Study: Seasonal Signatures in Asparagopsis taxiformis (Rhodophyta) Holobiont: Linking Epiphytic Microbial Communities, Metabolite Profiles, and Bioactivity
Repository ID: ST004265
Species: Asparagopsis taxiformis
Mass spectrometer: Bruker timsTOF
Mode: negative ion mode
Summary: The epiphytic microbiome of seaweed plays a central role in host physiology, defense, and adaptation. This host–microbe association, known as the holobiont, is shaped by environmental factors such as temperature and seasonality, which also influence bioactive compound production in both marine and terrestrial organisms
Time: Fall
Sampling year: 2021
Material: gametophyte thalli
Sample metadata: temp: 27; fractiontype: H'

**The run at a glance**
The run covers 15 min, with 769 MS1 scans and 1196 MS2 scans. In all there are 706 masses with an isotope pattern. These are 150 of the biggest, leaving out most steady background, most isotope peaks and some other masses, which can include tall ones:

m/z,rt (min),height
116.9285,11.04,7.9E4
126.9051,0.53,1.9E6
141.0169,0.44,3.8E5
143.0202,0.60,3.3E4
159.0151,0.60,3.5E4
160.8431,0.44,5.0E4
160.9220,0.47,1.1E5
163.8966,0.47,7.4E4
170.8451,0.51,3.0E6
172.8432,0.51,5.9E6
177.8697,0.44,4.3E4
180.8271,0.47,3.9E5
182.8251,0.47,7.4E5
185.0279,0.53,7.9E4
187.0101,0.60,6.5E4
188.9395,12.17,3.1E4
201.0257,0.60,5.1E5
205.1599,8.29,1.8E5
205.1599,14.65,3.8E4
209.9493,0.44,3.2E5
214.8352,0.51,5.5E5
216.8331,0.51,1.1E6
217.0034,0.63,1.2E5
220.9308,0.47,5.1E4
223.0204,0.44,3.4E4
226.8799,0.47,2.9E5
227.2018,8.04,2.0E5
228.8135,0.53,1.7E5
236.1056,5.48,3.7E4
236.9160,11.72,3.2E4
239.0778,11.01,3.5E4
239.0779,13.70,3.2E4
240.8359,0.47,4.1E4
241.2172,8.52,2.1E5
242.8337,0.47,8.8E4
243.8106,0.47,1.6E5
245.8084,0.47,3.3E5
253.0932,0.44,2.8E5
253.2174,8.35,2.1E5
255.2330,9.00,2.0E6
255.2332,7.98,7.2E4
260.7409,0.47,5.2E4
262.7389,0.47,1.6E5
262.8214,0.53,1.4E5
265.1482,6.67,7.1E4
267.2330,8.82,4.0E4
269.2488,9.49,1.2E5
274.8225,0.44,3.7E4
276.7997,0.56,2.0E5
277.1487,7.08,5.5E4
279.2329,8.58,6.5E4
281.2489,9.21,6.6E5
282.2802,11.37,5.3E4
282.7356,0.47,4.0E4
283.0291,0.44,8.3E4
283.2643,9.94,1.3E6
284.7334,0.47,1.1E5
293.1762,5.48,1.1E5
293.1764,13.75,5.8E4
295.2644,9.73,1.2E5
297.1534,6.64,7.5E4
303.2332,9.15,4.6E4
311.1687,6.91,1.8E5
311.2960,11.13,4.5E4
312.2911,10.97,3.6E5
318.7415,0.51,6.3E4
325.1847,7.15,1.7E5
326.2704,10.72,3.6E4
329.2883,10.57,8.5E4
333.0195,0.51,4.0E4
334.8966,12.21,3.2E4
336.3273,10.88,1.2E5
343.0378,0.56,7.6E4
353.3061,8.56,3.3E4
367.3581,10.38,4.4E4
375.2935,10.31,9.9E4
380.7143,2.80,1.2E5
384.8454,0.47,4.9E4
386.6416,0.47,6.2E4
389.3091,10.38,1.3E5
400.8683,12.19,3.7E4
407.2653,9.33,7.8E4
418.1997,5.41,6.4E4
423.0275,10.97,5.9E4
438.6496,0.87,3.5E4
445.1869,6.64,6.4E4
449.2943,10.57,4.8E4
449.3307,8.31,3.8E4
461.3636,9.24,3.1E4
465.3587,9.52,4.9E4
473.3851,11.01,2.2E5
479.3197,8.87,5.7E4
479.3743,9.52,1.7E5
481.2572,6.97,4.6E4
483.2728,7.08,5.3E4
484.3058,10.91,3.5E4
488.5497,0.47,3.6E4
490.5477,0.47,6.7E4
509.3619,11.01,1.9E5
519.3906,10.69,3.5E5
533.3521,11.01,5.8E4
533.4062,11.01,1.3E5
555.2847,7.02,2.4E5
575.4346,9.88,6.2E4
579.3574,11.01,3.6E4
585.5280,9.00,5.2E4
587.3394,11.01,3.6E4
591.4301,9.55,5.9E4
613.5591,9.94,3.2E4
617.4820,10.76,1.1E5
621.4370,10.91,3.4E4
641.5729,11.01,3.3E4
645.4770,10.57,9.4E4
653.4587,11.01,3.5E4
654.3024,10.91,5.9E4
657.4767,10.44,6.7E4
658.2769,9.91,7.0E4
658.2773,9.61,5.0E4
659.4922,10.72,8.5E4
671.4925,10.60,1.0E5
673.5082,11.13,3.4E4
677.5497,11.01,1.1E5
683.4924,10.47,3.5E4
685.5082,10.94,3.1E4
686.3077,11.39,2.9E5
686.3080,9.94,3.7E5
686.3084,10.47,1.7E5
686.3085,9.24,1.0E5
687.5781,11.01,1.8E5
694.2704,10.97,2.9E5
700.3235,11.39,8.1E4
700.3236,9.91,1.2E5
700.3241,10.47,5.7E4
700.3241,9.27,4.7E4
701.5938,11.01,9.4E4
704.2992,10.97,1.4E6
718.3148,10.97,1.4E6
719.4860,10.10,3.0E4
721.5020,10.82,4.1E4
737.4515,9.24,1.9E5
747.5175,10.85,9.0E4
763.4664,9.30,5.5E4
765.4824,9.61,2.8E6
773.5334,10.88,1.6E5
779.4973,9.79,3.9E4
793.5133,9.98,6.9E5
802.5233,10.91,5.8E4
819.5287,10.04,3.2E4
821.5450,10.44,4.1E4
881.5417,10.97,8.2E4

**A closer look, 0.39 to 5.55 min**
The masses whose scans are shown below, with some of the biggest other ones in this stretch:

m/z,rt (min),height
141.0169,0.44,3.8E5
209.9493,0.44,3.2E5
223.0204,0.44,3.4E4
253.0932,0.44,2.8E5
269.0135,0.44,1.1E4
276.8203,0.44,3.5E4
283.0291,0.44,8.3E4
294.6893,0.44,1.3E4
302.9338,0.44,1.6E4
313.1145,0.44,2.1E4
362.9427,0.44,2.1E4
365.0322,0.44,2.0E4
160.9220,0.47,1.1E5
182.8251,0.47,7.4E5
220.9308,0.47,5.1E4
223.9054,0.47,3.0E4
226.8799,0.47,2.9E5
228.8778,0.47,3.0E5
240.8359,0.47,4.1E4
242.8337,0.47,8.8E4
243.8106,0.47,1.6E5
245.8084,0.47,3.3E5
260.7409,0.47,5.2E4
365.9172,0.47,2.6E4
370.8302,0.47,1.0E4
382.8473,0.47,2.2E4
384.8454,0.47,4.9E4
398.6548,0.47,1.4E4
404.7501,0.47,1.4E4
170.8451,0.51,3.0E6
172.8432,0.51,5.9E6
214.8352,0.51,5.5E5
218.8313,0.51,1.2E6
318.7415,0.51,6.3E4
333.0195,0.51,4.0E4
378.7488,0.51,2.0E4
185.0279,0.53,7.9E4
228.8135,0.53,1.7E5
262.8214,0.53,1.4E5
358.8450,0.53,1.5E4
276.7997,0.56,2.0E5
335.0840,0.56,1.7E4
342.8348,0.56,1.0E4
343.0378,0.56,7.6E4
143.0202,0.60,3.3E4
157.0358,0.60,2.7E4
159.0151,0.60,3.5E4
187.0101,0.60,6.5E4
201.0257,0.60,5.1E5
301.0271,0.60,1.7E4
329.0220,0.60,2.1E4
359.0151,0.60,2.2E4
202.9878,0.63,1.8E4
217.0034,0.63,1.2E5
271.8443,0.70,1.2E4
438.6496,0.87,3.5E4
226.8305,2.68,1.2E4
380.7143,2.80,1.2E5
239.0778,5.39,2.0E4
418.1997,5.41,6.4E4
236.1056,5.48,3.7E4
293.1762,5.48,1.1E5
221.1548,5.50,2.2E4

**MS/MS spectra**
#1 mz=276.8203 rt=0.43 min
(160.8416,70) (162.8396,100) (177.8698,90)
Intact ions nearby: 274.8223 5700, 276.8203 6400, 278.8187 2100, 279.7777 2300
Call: Reads as inorganic or metal-containing ion.

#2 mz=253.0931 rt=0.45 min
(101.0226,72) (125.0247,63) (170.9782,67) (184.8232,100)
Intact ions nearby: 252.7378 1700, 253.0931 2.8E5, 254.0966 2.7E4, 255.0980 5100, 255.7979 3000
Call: Likely formula C9H18O8 ([M-H]-, ion C9H17O8-). Much of the strong signal is not assigned to this ion.

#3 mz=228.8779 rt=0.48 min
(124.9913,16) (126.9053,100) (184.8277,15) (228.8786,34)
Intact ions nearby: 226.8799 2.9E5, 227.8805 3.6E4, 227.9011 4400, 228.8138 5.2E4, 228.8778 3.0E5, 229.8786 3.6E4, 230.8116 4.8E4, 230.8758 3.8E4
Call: Reads as inorganic or metal-containing ion.

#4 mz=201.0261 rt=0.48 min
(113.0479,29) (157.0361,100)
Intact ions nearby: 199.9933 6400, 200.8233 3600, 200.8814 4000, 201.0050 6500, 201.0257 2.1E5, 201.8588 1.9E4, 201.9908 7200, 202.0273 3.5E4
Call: Best ion formula, uncertain: C5H5N4O5-. This scan alone may not settle the call.
Assigned peaks:
  157.0361 C4H5N4O3-

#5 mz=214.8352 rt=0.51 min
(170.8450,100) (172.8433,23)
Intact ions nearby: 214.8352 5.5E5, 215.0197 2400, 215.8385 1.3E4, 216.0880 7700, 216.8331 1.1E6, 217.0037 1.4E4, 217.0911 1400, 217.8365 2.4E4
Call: Likely Dibromoacetic acid, O=C(O)C(Br)Br (C2H2Br2O2, [M-H]-).
Ranked candidates for C2H2Br2O2 [M-H]-:
  Dibromoacetic acid, O=C(O)C(Br)Br: 81%
  none of these: 19%
Assigned peaks:
  170.8450 CHBr2-

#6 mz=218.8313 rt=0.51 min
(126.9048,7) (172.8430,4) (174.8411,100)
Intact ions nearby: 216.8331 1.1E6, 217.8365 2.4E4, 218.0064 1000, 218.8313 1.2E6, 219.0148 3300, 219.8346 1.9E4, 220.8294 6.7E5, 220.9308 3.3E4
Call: Reads as inorganic or metal-containing ion.

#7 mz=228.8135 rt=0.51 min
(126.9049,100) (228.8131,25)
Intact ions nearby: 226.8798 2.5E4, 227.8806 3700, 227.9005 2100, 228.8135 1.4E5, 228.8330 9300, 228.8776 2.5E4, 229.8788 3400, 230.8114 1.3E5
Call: Reads as inorganic or metal-containing ion. This scan alone may not settle the call.

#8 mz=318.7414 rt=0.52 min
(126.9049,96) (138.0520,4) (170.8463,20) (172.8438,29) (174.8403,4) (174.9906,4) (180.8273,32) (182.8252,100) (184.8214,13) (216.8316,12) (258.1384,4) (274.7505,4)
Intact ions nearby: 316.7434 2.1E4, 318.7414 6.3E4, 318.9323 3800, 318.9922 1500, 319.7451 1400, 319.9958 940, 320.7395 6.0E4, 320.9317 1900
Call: Reads as inorganic or metal-containing ion.

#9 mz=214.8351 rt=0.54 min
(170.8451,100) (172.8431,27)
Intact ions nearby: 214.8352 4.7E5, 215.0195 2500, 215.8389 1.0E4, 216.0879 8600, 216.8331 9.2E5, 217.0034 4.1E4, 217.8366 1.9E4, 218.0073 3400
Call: Likely Dibromoacetic acid, O=C(O)C(Br)Br (C2H2Br2O2, [M-H]-). Likely class: Carboxylic acids and derivatives.
Ranked candidates for C2H2Br2O2 [M-H]-:
  Dibromoacetic acid, O=C(O)C(Br)Br: 81%
  none of these: 19%
Assigned peaks:
  170.8451 CHBr2-

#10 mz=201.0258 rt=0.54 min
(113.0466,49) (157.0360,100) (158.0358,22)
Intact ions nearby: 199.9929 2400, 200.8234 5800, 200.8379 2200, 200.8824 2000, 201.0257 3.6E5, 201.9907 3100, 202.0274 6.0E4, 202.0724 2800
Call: Best ion formula, uncertain: C5H5N4O5-. This scan alone may not settle the call.
Assigned peaks:
  157.0360 C4H5N4O3-

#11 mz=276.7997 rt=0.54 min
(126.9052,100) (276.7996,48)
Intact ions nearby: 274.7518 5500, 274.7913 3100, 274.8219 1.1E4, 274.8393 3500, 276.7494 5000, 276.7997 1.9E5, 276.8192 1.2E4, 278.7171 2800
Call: Reads as inorganic or metal-containing ion. This scan alone may not settle the call.

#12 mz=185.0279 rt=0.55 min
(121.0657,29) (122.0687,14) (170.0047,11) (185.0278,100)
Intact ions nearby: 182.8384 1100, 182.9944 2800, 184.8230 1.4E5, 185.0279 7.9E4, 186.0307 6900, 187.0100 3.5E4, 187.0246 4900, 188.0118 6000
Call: [M-H]- of C8H10O3S; best candidate, uncertain: 4-ethylphenylsulfonic acid, CCc1ccc(S(=O)(=O)O)cc1. The spectrum may be mixed.
Ranked candidates for C8H10O3S [M-H]-:
  4-ethylphenylsulfonic acid, CCc1ccc(S(=O)(=O)O)cc1: 56%
  3-ethylbenzenesulfonic acid, CCc1cccc(S(=O)(=O)O)c1: 4%
  none of these: 40%
Assigned peaks:
  121.0657 C8H9O-
  170.0047 C7H6O3S-•
  185.0278 C8H9O3S- precursor

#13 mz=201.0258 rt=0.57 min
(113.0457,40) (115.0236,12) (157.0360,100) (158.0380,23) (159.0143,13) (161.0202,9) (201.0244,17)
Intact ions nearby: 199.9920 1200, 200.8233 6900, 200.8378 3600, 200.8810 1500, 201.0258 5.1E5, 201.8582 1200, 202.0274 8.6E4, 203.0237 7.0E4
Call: Best ion formula, uncertain: C5H5N4O5-. This scan alone may not settle the call.
Assigned peaks:
  157.0360 C4H5N4O3-
  161.0202 C4H5N2O5-
  201.0244 C5H5N4O5- precursor

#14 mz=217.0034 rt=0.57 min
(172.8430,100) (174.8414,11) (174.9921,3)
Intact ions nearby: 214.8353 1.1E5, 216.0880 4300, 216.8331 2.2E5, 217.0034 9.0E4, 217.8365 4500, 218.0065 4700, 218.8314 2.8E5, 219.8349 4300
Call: Reads as inorganic or metal-containing ion. The spectrum may be mixed.

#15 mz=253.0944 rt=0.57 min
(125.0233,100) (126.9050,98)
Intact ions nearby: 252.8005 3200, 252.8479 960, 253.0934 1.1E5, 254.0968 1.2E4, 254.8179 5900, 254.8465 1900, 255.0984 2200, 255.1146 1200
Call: Best ion formula, uncertain: C9H17O8-. Another ion of the same compound would help confirm this.

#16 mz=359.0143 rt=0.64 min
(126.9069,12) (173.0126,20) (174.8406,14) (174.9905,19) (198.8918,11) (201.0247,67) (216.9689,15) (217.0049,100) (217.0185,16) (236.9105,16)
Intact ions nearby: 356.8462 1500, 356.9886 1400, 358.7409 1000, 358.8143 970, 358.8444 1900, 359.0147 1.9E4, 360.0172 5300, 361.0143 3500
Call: Candidate ion formulas, none certain: C13H13Cl2N4O2S-, score 0.20. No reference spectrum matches.

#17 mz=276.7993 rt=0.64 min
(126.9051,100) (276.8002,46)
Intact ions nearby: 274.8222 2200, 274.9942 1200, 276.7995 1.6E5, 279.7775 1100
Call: Reads as inorganic or metal-containing ion. This scan alone may not settle the call.

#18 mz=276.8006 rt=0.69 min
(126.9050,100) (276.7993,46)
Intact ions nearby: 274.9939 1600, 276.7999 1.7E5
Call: Reads as inorganic or metal-containing ion. This scan alone may not settle the call.

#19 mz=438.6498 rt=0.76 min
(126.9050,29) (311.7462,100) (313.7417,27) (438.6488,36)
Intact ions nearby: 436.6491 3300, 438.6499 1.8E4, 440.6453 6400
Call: Reads as inorganic or metal-containing ion. This scan alone may not settle the call.

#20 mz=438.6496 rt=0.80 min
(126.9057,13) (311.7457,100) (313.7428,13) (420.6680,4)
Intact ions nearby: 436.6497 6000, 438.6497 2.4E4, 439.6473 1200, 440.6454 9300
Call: Reads as inorganic or metal-containing ion. This scan alone may not settle the call.

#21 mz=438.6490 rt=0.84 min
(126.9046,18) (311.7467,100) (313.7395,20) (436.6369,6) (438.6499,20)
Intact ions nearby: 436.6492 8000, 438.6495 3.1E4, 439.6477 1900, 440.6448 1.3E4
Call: Reads as inorganic or metal-containing ion. This scan alone may not settle the call.

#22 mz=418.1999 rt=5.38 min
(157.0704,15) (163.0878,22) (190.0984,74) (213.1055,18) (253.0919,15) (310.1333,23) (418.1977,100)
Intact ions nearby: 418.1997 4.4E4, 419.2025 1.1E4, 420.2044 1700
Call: Likely formula C22H25N7O2 ([M-H]-, ion C22H24N7O2-). This scan alone may not settle the call.
Ranked candidates for C22H25N7O2 [M-H]-:
  Cn1cc(-c2[nH]c3cc(NC(=O)C(N)C4CCCCC4)cc4c3c2C=NNC4=O)cn1: 28%
  none of these: 72%
Assigned peaks:
  163.0878 C9H11N2O-
  190.0984 C10H12N3O-
  418.1977 C22H24N7O2- precursor

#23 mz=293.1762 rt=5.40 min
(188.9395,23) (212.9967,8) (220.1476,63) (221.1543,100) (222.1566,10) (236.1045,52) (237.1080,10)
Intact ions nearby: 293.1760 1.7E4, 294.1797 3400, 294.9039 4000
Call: Tentatively CC(C)(C)C1=CC(O)(CCC(=O)O)C=C(C(C)(C)C)C1=O or a related isomer (C17H26O4, [M-H]-).
Ranked candidates for C17H26O4 [M-H]-:
  CC(C)(C)C1=CC(O)(CCC(=O)O)C=C(C(C)(C)C)C1=O: 43%
  2-(3,5-ditert-butyl-4-hydroxyphenoxy)propanoic acid, CC(Oc1cc(C(C)(C)C)c(O)c(C(C)(C)C)c1)C(=O)O: 10%
  none of these: 47%
Assigned peaks:
  220.1476 C14H20O2-•
  221.1543 C14H21O2-

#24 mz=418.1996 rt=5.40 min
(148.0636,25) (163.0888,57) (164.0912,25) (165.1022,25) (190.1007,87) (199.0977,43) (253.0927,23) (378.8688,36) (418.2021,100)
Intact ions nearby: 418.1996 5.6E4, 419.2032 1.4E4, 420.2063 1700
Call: Best ion formula, uncertain: C22H24N7O2-. This scan alone may not settle the call.
Ranked candidates for C22H25N7O2 [M-H]-:
  Cn1cc(-c2[nH]c3cc(NC(=O)C(N)C4CCCCC4)cc4c3c2C=NNC4=O)cn1: 24%
  Cc1n[nH]c(C)c1Cc1c(C(=O)N2CCC(c3ccnc4ccnn34)CC2)noc1C: 3%
  none of these: 73%
Assigned peaks:
  148.0636 C6H6N5-
  165.1022 C7H11N5-•
  190.1007 C12H14O2-•
  418.2021 C22H24N7O2- precursor

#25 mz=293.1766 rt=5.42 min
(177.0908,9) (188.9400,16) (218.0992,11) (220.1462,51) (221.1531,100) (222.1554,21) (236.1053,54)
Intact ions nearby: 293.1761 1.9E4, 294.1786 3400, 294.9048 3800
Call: The ion is C17H25O4-. This scan alone may not settle the call.

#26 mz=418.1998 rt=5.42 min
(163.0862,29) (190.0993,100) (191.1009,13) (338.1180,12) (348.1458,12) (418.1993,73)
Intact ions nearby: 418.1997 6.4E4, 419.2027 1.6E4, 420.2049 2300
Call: Best ion formula, uncertain: C22H24N7O2-. This scan alone may not settle the call.
Ranked candidates for C22H25N7O2 [M-H]-:
  Cn1cc(-c2[nH]c3cc(NC(=O)C(N)C4CCCCC4)cc4c3c2C=NNC4=O)cn1: 24%
  Cc1n[nH]c(C)c1Cc1c(C(=O)N2CCC(c3ccnc4ccnn34)CC2)noc1C: 3%
  none of these: 73%
Assigned peaks:
  163.0862 C7H9N5-•
  190.0993 C10H12N3O-
  338.1180 C21H14N4O-•
  348.1458 C19H18N5O2-
  418.1993 C22H24N7O2- precursor

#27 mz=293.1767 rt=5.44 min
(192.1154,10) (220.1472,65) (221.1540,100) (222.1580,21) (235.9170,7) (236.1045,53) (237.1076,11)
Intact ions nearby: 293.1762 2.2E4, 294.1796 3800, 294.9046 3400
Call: Tentatively CC(C)(C)C1=CC(O)(CCC(=O)O)C=C(C(C)(C)C)C1=O or a related isomer (C17H26O4, [M-H]-).
Ranked candidates for C17H26O4 [M-H]-:
  CC(C)(C)C1=CC(O)(CCC(=O)O)C=C(C(C)(C)C)C1=O: 44%
  2-(3,5-ditert-butyl-4-hydroxyphenoxy)propanoic acid, CC(Oc1cc(C(C)(C)C)c(O)c(C(C)(C)C)c1)C(=O)O: 10%
  none of these: 46%
Assigned peaks:
  192.1154 C12H16O2-•
  220.1472 C14H20O2-•
  221.1540 C14H21O2-

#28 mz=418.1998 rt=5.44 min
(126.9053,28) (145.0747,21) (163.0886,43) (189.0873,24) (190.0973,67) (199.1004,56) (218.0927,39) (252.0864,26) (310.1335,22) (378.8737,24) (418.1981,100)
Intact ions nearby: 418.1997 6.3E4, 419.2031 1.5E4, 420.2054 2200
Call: Best ion formula, uncertain: C22H24N7O2-. This scan alone may not settle the call.
Ranked candidates for C22H25N7O2 [M-H]-:
  Cn1cc(-c2[nH]c3cc(NC(=O)C(N)C4CCCCC4)cc4c3c2C=NNC4=O)cn1: 24%
  Cc1n[nH]c(C)c1Cc1c(C(=O)N2CCC(c3ccnc4ccnn34)CC2)noc1C: 3%
  none of these: 73%
Assigned peaks:
  163.0886 C9H11N2O-
  190.0973 C8H10N6-•
  199.1004 C13H13NO-•
  418.1981 C22H24N7O2- precursor

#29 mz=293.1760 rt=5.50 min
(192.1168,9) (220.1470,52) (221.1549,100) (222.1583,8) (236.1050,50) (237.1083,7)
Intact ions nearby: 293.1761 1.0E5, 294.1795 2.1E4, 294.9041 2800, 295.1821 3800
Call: Tentatively CC(C)(C)C1=CC(O)(CCC(=O)O)C=C(C(C)(C)C)C1=O or a related isomer (C17H26O4, [M-H]-). Likely class: Prenol lipids.
Ranked candidates for C17H26O4 [M-H]-:
  CC(C)(C)C1=CC(O)(CCC(=O)O)C=C(C(C)(C)C)C1=O: 44%
  2-(3,5-ditert-butyl-4-hydroxyphenoxy)propanoic acid, CC(Oc1cc(C(C)(C)C)c(O)c(C(C)(C)C)c1)C(=O)O: 10%
  none of these: 46%
Assigned peaks:
  220.1470 C14H20O2-•
  221.1549 C14H21O2-
  236.1050 C13H16O4-•

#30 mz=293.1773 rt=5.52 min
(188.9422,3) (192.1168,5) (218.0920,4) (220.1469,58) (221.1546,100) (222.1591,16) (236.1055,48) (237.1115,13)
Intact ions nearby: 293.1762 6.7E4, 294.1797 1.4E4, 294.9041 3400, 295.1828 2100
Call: Tentatively CC(C)(C)C1=CC(O)(CCC(=O)O)C=C(C(C)(C)C)C1=O or a related isomer (C17H26O4, [M-H]-).
Ranked candidates for C17H26O4 [M-H]-:
  CC(C)(C)C1=CC(O)(CCC(=O)O)C=C(C(C)(C)C)C1=O: 44%
  2-(3,5-ditert-butyl-4-hydroxyphenoxy)propanoic acid, CC(Oc1cc(C(C)(C)C)c(O)c(C(C)(C)C)c1)C(=O)O: 10%
  none of these: 46%
Assigned peaks:
  220.1469 C14H20O2-•
  221.1546 C14H21O2-
  236.1055 C13H16O4-•

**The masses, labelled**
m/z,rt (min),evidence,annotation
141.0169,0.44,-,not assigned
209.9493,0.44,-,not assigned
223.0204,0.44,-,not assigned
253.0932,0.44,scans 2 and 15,probably C9H18O8 [M-H]- (the spectrum may be mixed)
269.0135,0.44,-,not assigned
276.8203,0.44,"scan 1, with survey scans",probably an isotope peak of 274.8225
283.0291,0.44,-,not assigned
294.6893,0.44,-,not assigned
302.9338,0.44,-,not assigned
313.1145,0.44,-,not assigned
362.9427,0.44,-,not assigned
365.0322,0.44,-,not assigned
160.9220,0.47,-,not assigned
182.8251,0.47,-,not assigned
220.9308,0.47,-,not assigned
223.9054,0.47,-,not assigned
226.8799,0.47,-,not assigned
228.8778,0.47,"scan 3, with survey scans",probably an isotope peak of 226.8799
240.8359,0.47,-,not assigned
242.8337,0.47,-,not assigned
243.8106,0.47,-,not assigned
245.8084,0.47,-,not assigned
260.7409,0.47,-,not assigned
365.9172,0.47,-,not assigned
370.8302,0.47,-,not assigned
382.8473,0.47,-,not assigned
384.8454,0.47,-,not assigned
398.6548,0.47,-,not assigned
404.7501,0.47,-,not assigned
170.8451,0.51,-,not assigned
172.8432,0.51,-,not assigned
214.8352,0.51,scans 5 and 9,"likely Dibromoacetic acid, C2H2Br2O2 [M-H]-"
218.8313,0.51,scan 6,probably an inorganic or metal-containing ion
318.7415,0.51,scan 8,probably an inorganic or metal-containing ion
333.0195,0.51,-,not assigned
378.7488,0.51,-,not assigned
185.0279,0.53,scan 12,"tentatively 4-ethylphenylsulfonic acid, C8H10O3S [M-H]- (the spectrum may be mixed)"
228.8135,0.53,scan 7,probably an inorganic or metal-containing ion
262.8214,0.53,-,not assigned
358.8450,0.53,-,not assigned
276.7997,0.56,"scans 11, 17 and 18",probably an inorganic or metal-containing ion
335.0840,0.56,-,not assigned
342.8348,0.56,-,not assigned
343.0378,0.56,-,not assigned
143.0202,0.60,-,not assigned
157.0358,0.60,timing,probably an in-source fragment of the molecule that gives 201.0257 (tentatively C5H5N4O5-)
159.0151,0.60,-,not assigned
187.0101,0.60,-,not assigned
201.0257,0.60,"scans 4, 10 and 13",tentatively C5H5N4O5-
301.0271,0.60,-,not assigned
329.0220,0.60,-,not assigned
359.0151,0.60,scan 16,not assigned
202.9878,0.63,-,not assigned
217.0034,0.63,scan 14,probably an inorganic or metal-containing ion
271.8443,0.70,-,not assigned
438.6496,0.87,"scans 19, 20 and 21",probably an inorganic or metal-containing ion
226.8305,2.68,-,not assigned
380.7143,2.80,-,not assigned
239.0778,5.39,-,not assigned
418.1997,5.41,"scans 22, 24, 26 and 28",probably C22H25N7O2 [M-H]-
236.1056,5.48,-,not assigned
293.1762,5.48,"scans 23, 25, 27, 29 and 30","tentatively CC(C)(C)C1=CC(O)(CCC(=O)O)C=C(C(C)(C)C)C1=O or an isomer, C17H26O4 [M-H]-, usually a lab contaminant"
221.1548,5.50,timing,"probably an in-source fragment of the molecule that gives 293.1762 (tentatively CC(C)(C)C1=CC(O)(CCC(=O)O)C=C(C(C)(C)C)C1=O or an isomer), usually a lab contaminant"

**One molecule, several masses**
- At 5.48 min, 2 masses probably come from one molecule, tentatively CC(C)(C)C1=CC(O)(CCC(=O)O)C=C(C(C)(C)C)C1=O or an isomer (C17H26O4), usually a lab contaminant: 293.1762 [M-H]- and 221.1548 fragment.